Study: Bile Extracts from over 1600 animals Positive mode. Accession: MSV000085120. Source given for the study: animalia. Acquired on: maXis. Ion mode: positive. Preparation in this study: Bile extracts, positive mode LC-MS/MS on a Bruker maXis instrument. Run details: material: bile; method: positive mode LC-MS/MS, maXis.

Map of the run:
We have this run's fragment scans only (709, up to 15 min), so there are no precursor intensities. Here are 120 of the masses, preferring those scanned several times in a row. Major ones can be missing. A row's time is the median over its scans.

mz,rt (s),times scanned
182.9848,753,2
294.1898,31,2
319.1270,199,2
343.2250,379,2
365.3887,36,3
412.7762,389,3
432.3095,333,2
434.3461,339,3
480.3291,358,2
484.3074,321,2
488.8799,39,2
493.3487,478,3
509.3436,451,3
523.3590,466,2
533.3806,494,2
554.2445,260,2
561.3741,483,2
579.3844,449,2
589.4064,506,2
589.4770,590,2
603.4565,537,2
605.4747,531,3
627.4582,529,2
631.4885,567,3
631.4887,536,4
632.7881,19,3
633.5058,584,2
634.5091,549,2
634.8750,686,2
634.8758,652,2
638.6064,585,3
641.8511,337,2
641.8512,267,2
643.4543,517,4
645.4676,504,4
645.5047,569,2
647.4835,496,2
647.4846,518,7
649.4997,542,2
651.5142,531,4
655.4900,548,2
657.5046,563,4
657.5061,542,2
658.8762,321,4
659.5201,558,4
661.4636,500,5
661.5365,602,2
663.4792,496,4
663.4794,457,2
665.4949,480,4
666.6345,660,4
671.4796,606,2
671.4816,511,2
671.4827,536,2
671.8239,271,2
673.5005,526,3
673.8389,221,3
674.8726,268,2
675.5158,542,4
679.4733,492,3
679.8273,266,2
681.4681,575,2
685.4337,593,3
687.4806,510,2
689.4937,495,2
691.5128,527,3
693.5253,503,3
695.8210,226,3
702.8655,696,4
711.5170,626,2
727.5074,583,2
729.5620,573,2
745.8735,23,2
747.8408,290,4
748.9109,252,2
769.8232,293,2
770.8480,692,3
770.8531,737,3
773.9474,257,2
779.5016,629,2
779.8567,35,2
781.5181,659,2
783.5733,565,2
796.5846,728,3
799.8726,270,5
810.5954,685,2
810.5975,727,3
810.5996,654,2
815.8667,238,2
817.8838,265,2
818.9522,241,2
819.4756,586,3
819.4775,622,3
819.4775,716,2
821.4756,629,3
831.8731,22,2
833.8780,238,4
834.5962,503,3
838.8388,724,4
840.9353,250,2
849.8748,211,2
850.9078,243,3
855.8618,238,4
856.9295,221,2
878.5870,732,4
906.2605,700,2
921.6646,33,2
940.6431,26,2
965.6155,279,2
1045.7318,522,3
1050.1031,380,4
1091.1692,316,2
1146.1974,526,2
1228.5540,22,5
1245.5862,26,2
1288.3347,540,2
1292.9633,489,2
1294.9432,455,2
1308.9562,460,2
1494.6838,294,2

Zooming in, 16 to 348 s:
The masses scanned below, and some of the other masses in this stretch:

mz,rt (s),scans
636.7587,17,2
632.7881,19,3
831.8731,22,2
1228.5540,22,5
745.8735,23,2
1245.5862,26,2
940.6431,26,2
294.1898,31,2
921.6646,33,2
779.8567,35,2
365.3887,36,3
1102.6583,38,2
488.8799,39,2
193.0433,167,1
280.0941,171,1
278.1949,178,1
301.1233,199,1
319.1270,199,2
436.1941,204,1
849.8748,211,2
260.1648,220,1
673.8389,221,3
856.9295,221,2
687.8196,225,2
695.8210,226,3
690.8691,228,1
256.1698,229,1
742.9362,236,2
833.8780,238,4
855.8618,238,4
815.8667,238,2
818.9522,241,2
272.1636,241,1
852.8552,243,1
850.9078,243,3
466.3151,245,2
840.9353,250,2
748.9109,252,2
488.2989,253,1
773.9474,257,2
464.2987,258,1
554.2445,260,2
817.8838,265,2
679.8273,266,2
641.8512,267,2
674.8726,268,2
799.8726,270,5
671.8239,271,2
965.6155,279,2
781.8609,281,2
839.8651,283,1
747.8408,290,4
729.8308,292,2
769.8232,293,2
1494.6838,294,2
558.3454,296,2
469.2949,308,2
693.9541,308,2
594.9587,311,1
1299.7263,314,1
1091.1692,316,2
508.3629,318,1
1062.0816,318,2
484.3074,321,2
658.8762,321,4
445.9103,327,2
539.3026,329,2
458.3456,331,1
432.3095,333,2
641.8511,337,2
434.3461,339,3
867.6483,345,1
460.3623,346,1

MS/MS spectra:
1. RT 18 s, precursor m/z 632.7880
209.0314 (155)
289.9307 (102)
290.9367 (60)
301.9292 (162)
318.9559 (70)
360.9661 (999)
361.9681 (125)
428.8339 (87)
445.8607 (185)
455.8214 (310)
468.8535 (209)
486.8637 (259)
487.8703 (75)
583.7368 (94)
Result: Reads as inorganic or metal-containing ion.

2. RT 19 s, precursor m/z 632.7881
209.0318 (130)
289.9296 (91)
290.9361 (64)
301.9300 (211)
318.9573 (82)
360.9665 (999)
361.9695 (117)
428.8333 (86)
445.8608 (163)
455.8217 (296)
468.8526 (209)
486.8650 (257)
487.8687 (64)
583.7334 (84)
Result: Reads as inorganic or metal-containing ion.

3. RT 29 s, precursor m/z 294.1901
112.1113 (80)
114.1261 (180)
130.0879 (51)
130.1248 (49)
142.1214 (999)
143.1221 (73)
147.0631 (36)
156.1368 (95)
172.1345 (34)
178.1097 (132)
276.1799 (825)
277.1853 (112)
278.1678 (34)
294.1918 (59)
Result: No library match. Formula candidates: C13H28NO6+ 0.84. The first would be C13H27NO6 as [M+H]+. Assuming C13H28NO6+: assigned ions: 276.1799 C13H26NO5+, 156.1368 C9H18NO+, 142.1214 C8H16NO+, 114.1261 C7H16N+, 112.1113 C7H14N+. Precursor loses H2O to 276.1799, C6H12O6 to 114.1261.

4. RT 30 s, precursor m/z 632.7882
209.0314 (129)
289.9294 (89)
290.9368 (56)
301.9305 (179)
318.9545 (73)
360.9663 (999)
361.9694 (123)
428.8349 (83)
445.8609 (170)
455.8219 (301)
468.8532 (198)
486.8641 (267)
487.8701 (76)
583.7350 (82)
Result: Reads as inorganic or metal-containing ion.

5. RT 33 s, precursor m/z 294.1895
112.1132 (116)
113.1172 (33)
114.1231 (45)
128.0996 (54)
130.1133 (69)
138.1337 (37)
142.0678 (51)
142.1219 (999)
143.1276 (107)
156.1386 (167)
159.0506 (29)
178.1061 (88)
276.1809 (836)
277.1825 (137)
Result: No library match. Formula candidates: C13H28NO6+ 0.83. The first would be C13H27NO6 as [M+H]+. Assuming C13H28NO6+: assigned ions: 276.1809 C13H26NO5+, 178.1061 C7H16NO4+, 156.1386 C9H18NO+, 142.1219 C8H16NO+, 112.1132 C7H14N+. Precursor loses H2O to 276.1809.

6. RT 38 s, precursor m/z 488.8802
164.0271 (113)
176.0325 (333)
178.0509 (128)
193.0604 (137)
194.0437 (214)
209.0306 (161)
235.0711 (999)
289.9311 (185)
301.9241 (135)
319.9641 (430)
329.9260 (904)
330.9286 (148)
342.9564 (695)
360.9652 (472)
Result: Reads as inorganic or metal-containing ion.

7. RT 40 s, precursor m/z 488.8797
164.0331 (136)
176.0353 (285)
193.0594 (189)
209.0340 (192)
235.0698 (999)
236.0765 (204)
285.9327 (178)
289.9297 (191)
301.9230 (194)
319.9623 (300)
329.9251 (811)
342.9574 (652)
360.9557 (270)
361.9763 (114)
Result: Reads as inorganic or metal-containing ion.

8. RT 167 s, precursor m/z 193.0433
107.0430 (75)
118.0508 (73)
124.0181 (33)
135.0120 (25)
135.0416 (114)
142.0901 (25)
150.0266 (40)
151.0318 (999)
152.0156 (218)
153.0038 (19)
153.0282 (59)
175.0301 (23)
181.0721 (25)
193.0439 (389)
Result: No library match. Formula candidates: C9H9N2OS+ 0.81. The first would be C9H8N2OS as [M+H]+. Assuming C9H9N2OS+: peaks explained: 152.0156 C7H6NOS+, 151.0318 C7H7N2S+. Precursor loses C2H2O to 151.0318.

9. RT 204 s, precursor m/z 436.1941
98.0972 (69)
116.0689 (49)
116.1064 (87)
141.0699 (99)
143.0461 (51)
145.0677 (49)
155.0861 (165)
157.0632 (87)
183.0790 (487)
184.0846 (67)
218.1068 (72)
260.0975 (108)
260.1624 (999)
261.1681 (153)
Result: Likely Propranolol glucuronide, CC(C)NCC(COc1cccc2ccccc12)OC1OC(C(=O)O)C(O)C(O)C1O or a close isomer (C22H29NO8, [M+H]+).
Assigned peaks:
- 98.0972: C6H12N+
- 116.0689: C5H10NO2+
- 116.1064: C6H14NO+
- 141.0699: C11H9+
- 155.0861: C12H11+
- 157.0632: C11H9O+
- 183.0790: C13H11O+
- 260.1624: C16H22NO2+

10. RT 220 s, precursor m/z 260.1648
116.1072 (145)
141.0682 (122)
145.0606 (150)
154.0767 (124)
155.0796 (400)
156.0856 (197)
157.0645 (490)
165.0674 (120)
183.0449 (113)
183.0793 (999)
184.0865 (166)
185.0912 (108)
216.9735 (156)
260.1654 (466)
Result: C16H22NO2+; most likely C16H21NO2 as [M+H]+. No structure assigned.
Assigned peaks:
- 116.1072: C6H14NO+
- 141.0682: C11H9+
- 157.0645: C11H9O+
- 183.0793: C13H11O+
- 260.1654: C16H22NO2+ precursor

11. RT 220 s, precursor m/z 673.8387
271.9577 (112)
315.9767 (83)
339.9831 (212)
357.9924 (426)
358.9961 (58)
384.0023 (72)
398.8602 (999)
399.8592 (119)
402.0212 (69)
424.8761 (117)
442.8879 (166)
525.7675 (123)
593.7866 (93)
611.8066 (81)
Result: Reads as inorganic or metal-containing ion.

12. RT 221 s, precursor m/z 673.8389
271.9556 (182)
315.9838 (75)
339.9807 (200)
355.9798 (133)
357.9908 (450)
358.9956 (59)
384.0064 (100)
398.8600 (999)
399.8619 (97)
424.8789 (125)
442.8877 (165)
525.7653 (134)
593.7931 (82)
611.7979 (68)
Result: Reads as inorganic or metal-containing ion.

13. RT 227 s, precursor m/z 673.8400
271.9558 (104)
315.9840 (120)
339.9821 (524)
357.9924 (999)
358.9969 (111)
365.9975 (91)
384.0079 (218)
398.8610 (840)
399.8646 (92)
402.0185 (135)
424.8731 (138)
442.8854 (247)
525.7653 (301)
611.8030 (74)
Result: Reads as inorganic or metal-containing ion.

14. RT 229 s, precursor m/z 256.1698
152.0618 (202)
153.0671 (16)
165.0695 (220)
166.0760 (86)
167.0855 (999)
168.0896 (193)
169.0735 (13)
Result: Composition C17H22NO+; not identified further. Class: Benzene and substituted derivatives.
Assigned peaks:
- 167.0855: C13H11+ (loss of C4H11NO)

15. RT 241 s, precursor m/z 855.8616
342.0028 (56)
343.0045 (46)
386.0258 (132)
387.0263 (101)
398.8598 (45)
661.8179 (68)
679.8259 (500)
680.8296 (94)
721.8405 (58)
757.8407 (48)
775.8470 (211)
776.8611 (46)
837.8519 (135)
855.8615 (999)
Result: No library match. No formula scored well. Precursor loses H2O to 837.8519, C6H8O6 to 679.8259.

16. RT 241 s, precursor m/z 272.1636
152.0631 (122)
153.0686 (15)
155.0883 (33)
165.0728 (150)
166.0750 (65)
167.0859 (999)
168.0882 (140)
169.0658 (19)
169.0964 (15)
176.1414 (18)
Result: C17H21NO2, seen as [M+H]+. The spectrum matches Diphenhydramine-N-oxide, C[N+](C)([O-])CCOC(c1ccccc1)c1ccccc1 (MSI level 2). Isomers are not excluded.
Assigned peaks:
- 167.0859: C13H11+ from *C(c1ccccc1)c1ccccc1

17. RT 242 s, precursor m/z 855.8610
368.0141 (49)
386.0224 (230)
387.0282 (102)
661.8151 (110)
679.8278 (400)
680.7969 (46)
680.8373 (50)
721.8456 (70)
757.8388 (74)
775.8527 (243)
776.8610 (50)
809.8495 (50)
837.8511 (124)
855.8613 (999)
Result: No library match. No formula scored well. Precursor loses H2O to 837.8511, CH2O2 to 809.8495, C6H8O6 to 679.8278.

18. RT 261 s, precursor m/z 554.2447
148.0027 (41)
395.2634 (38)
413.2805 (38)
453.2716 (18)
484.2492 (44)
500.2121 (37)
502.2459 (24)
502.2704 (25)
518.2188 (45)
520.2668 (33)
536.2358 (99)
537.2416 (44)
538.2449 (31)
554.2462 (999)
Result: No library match. No formula scored well. Precursor loses H2O to 536.2358, 3 H2O to 500.2121.

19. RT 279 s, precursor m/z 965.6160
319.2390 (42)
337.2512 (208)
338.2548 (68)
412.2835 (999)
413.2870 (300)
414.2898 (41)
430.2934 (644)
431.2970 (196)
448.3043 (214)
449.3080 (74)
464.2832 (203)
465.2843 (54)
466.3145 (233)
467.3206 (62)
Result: Ion formula probably C54H93O10S2+. Another ion of the same compound would help confirm this.
Assigned peaks:
- 319.2390: C24H31+

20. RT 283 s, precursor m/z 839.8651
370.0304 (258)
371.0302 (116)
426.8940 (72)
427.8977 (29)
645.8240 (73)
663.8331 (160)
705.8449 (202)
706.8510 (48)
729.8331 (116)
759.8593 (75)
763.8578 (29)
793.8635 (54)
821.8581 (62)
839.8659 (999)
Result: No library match. No formula scored well. Precursor loses H2O to 821.8581, CH2O2 to 793.8635, C6H8O6 to 663.8331.

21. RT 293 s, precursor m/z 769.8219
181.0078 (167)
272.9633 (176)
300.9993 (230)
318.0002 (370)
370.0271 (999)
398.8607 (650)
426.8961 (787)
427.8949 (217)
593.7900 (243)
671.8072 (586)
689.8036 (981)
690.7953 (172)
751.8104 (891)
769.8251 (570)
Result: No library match. No formula scored well. Precursor loses H2O to 751.8104, C6H8O6 to 593.7900.

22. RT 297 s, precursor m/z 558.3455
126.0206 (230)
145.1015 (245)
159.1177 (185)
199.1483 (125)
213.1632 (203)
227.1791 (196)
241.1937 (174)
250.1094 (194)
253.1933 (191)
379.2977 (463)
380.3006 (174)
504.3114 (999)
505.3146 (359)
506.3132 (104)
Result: Tentatively CC(CCCC(C)C1CCC2C3C(O)CC4CC(O)CCC4(C)C3CC(O)C12C)C(=O)NCCS(=O)(=O)O or a related isomer (C29H51NO7S, [M+H]+). Class: Steroids and steroid derivatives.
Structure candidates for C29H51NO7S [M+H]+, most likely first:
- CC(CCCC(C)C1CCC2C3C(O)CC4CC(O)CCC4(C)C3CC(O)C12C)C(=O)NCCS(=O)(=O)O: 0.27
- CC(CCCC(C)C1C(O)CC2C3C(O)CC4CC(O)CCC4(C)C3CCC21C)C(=O)NCCS(=O)(=O)O (in silico): 0.06
- CC(CCCC(C)C1CCC2C3C(O)CC4CC(O)CC(O)C4(C)C3CCC12C)C(=O)NCCS(=O)(=O)O: 0.05
- not listed: 0.62
Assigned peaks:
- 126.0206: C2H8NO3S+
- 145.1015: C11H13+
- 159.1177: C12H15+
- 199.1483: C15H19+
- 213.1632: C16H21+
- 227.1791: C17H23+
- 241.1937: C18H25+
- 253.1933: C19H25+
- 504.3114: C29H46NO4S+ (loss of 3 H2O)

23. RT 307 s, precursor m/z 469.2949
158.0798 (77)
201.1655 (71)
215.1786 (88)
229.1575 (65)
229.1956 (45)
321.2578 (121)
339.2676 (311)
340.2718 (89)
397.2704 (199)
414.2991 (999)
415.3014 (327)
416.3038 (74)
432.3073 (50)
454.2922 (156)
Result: Ion formula probably C27H42NaO5+. Another ion of the same compound would help confirm this. Much of the strong signal is not assigned to this ion.

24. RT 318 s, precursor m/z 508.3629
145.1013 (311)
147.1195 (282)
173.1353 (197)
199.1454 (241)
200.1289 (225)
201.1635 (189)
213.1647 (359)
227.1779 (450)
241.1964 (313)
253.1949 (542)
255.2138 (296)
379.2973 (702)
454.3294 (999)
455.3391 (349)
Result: C29H50NO6+; most likely C29H49NO6 as [M+H]+. No structure assigned. Class: Steroids and steroid derivatives.
Structure candidates for C29H49NO6 [M+H]+, most likely first:
- CC(CCCC(C)C1CCC2C3C(O)CC4CC(O)CCC4(C)C3CC(O)C12C)C(=O)NCC(=O)O (in silico): 0.16
- not listed: 0.84
Assigned peaks:
- 145.1013: C11H13+
- 199.1454: C15H19+
- 200.1289: C10H18NO3+
- 201.1635: C15H21+
- 213.1647: C16H21+
- 227.1779: C17H23+
- 241.1964: C18H25+
- 253.1949: C19H25+
- 379.2973: C27H39O+
- 454.3294: C29H44NO3+ (loss of 3 H2O)

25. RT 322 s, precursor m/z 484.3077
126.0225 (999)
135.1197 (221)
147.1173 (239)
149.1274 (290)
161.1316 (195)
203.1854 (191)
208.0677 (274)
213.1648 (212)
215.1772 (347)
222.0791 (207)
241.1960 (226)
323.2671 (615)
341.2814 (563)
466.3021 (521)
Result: Tentatively Taurolithocholic acid, CC(CCC(=O)NCCS(=O)(=O)O)C1CCC2C3CCC4CC(O)CCC4(C)C3CCC12C (C26H45NO5S, [M+H]+). Class: Steroids and steroid derivatives.
Structure candidates for C26H45NO5S [M+H]+, most likely first:
- Taurolithocholic acid, CC(CCC(=O)NCCS(=O)(=O)O)C1CCC2C3CCC4CC(O)CCC4(C)C3CCC12C: 0.56
- CC(CCC(=O)NCCS(=O)(=O)O)C1CCC2C3CCC4CC(O)CCC4(C)C3CC(C)C12: 0.04
- not listed: 0.40
Assigned peaks:
- 126.0225: C2H8NO3S+
- 147.1173: C11H15+
- 161.1316: C12H17+
- 215.1772: C16H23+
- 222.0791: C8H16NO4S+
- 341.2814: C24H37O+
- 466.3021: C26H44NO4S+ (loss of H2O)

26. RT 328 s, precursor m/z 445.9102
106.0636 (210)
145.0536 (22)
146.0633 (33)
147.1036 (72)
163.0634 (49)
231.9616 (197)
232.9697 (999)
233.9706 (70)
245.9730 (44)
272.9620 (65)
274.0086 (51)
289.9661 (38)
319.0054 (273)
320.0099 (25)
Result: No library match. Formula candidates: C13H9BrN3O6S2+ 0.11.

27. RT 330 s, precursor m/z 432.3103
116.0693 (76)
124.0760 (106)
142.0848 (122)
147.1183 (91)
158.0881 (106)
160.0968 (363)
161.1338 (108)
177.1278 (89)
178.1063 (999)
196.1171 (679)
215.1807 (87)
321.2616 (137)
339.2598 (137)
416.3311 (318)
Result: Tentatively Glycoursodeoxycholic acid, CC(CCC(=O)NCC(=O)O)C1CCC2C3C(O)CC4CC(O)CCC4(C)C3CCC12C or a related isomer (C26H43NO5, [M+H-H2O]+). Class: Steroids and steroid derivatives. This scan alone may not settle the call.
Assigned peaks:
- 116.0693: C5H10NO2+
- 124.0760: C7H10NO+
- 142.0848: C7H12NO2+
- 147.1183: C11H15+
- 160.0968: C7H14NO3+
- 161.1338: C12H17+
- 177.1278: C12H17O+
- 178.1063: C7H16NO4+
- 215.1807: C16H23+

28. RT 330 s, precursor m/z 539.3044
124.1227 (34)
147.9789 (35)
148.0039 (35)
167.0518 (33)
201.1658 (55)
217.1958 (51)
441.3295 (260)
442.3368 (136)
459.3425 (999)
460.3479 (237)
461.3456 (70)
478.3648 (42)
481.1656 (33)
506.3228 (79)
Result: C27H48NaO7S+; most likely C27H48O7S as [M+Na]+. No structure assigned. Class: Steroids and steroid derivatives.
Assigned peaks:
- 201.1658: C12H25S+
- 441.3295: C27H46NaO3+ (loss of H2O4S)
- 459.3425: C27H48NaO4+ (loss of SO3)

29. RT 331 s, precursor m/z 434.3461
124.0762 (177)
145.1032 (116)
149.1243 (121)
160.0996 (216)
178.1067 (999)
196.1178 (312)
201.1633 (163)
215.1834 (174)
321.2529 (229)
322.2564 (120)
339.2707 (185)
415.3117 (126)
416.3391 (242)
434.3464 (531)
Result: Ion formula probably C23H48NO6+.
Structure candidates for C23H47NO6 [M+H]+, most likely first:
- CCCCCCCCCCCCCCCC(=O)N(C)CC(O)C(O)C(O)C(O)CO: 0.38
- not listed: 0.62
Assigned peaks:
- 124.0762: C7H10NO+
- 178.1067: C7H16NO4+
- 196.1178: C7H18NO5+
- 201.1633: C15H21+
- 322.2564: C16H36NO5+
- 416.3391: C23H46NO5+ (loss of H2O)
- 434.3464: C23H48NO6+ precursor

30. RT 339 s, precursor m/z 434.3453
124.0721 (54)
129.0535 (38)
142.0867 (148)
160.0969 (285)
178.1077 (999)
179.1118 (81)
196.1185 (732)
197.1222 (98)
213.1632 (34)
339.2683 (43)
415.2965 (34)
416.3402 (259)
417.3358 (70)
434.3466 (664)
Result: Tentatively CCCCCCCCCCCCCCCC(=O)N(C)CC(O)C(O)C(O)C(O)CO or a related isomer (C23H47NO6, [M+H]+). Class: Fatty Acyls.
Assigned peaks:
- 142.0867: C7H12NO2+
- 160.0969: C7H14NO3+
- 178.1077: C7H16NO4+
- 196.1185: C7H18NO5+
- 416.3402: C23H46NO5+ (loss of H2O)
- 434.3466: C23H48NO6+ precursor

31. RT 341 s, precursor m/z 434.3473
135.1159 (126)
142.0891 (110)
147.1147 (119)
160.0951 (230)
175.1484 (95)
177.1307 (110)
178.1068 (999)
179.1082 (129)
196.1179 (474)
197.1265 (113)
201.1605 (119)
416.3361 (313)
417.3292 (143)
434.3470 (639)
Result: Tentatively CCCCCCCCCCCCCCCC(=O)N(C)CC(O)C(O)C(O)C(O)CO or a related isomer (C23H47NO6, [M+H]+).
Structure candidates for C23H47NO6 [M+H]+, most likely first:
- CCCCCCCCCCCCCCCC(=O)N(C)CC(O)C(O)C(O)C(O)CO: 0.40
- not listed: 0.60
Assigned peaks:
- 135.1159: C10H15+
- 147.1147: C11H15+
- 160.0951: C7H14NO3+
- 175.1484: C13H19+
- 178.1068: C7H16NO4+
- 196.1179: C7H18NO5+
- 416.3361: C23H46NO5+ (loss of H2O)
- 434.3470: C23H48NO6+ precursor

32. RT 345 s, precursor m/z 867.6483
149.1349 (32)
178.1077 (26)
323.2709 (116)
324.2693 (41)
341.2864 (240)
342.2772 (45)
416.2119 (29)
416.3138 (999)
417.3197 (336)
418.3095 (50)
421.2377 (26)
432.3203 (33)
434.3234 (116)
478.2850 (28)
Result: Composition C52H87N2O8+; not identified further. Class: Steroids and steroid derivatives.
Assigned peaks:
- 324.2693: C23H34N+
- 341.2864: C24H37O+
- 342.2772: C23H36NO+
- 416.3138: C26H42NO3+
- 418.3095: C29H40NO+
- 434.3234: C26H44NO4+

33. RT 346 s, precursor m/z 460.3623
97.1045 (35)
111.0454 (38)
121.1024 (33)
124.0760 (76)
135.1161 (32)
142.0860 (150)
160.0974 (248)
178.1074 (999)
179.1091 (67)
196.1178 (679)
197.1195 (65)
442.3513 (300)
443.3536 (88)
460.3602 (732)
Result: C25H50NO6+; most likely C25H49NO6 as [M+H]+. No structure assigned. Class: Fatty Acyls.
Assigned peaks:
- 124.0760: C7H10NO+
- 142.0860: C7H12NO2+
- 160.0974: C7H14NO3+
- 178.1074: C7H16NO4+
- 196.1178: C7H18NO5+
- 442.3513: C25H48NO5+ (loss of H2O)
- 460.3602: C25H50NO6+ precursor

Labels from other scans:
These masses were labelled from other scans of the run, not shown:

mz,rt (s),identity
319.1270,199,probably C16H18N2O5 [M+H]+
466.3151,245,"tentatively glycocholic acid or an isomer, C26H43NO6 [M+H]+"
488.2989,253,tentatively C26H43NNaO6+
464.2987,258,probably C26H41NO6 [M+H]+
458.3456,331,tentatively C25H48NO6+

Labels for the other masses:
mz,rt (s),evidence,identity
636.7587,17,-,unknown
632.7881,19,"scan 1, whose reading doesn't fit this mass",unknown
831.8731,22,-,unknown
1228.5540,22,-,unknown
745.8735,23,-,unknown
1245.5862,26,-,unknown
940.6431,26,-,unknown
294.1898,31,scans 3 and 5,unknown
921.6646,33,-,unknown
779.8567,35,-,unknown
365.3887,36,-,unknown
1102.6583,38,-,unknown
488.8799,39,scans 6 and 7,probably an inorganic or metal-containing ion
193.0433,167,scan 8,unknown
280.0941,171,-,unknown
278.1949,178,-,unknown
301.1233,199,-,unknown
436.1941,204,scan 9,"likely Propranolol glucuronide or an isomer, C22H29NO8 [M+H]+"
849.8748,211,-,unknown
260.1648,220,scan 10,probably C16H21NO2 [M+H]+
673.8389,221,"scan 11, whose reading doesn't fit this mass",unknown
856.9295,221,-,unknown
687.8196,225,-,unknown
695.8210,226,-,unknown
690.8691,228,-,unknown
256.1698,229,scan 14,C17H22NO+
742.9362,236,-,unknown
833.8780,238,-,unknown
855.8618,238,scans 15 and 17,unknown
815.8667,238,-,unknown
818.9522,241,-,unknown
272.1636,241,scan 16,"putatively Diphenhydramine-N-oxide, C17H21NO2 [M+H]+"
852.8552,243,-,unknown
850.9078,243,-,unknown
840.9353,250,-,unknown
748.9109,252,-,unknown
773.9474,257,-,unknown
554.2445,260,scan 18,unknown
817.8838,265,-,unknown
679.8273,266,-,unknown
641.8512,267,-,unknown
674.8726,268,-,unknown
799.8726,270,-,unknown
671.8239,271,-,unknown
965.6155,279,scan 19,tentatively C54H93O10S2+
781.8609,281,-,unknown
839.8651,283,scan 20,unknown
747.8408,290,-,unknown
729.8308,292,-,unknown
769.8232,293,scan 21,unknown
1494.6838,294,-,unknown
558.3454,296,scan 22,"tentatively CC(CCCC(C)C1CCC2C3C(O)CC4CC(O)CCC4(C)C3CC(O)C12C)C(=O)NCCS(=O)(=O)O or an isomer, C29H51NO7S [M+H]+"
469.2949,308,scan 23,tentatively C27H42NaO5+ (the spectrum may be mixed)
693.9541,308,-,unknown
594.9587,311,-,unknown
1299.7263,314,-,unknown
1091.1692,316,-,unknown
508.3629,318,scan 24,probably C29H49NO6 [M+H]+
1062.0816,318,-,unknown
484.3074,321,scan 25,"tentatively Taurolithocholic acid, C26H45NO5S [M+H]+"
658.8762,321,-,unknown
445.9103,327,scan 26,unknown
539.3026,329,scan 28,probably C27H48O7S [M+Na]+
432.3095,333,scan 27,"tentatively Glycoursodeoxycholic acid or an isomer, C26H43NO5 [M+H-H2O]+"
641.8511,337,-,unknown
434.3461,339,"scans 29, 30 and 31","tentatively CCCCCCCCCCCCCCCC(=O)N(C)CC(O)C(O)C(O)C(O)CO or an isomer, C23H47NO6 [M+H]+, usually a lab contaminant"
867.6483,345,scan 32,C52H87N2O8+
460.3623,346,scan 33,probably C25H49NO6 [M+H]+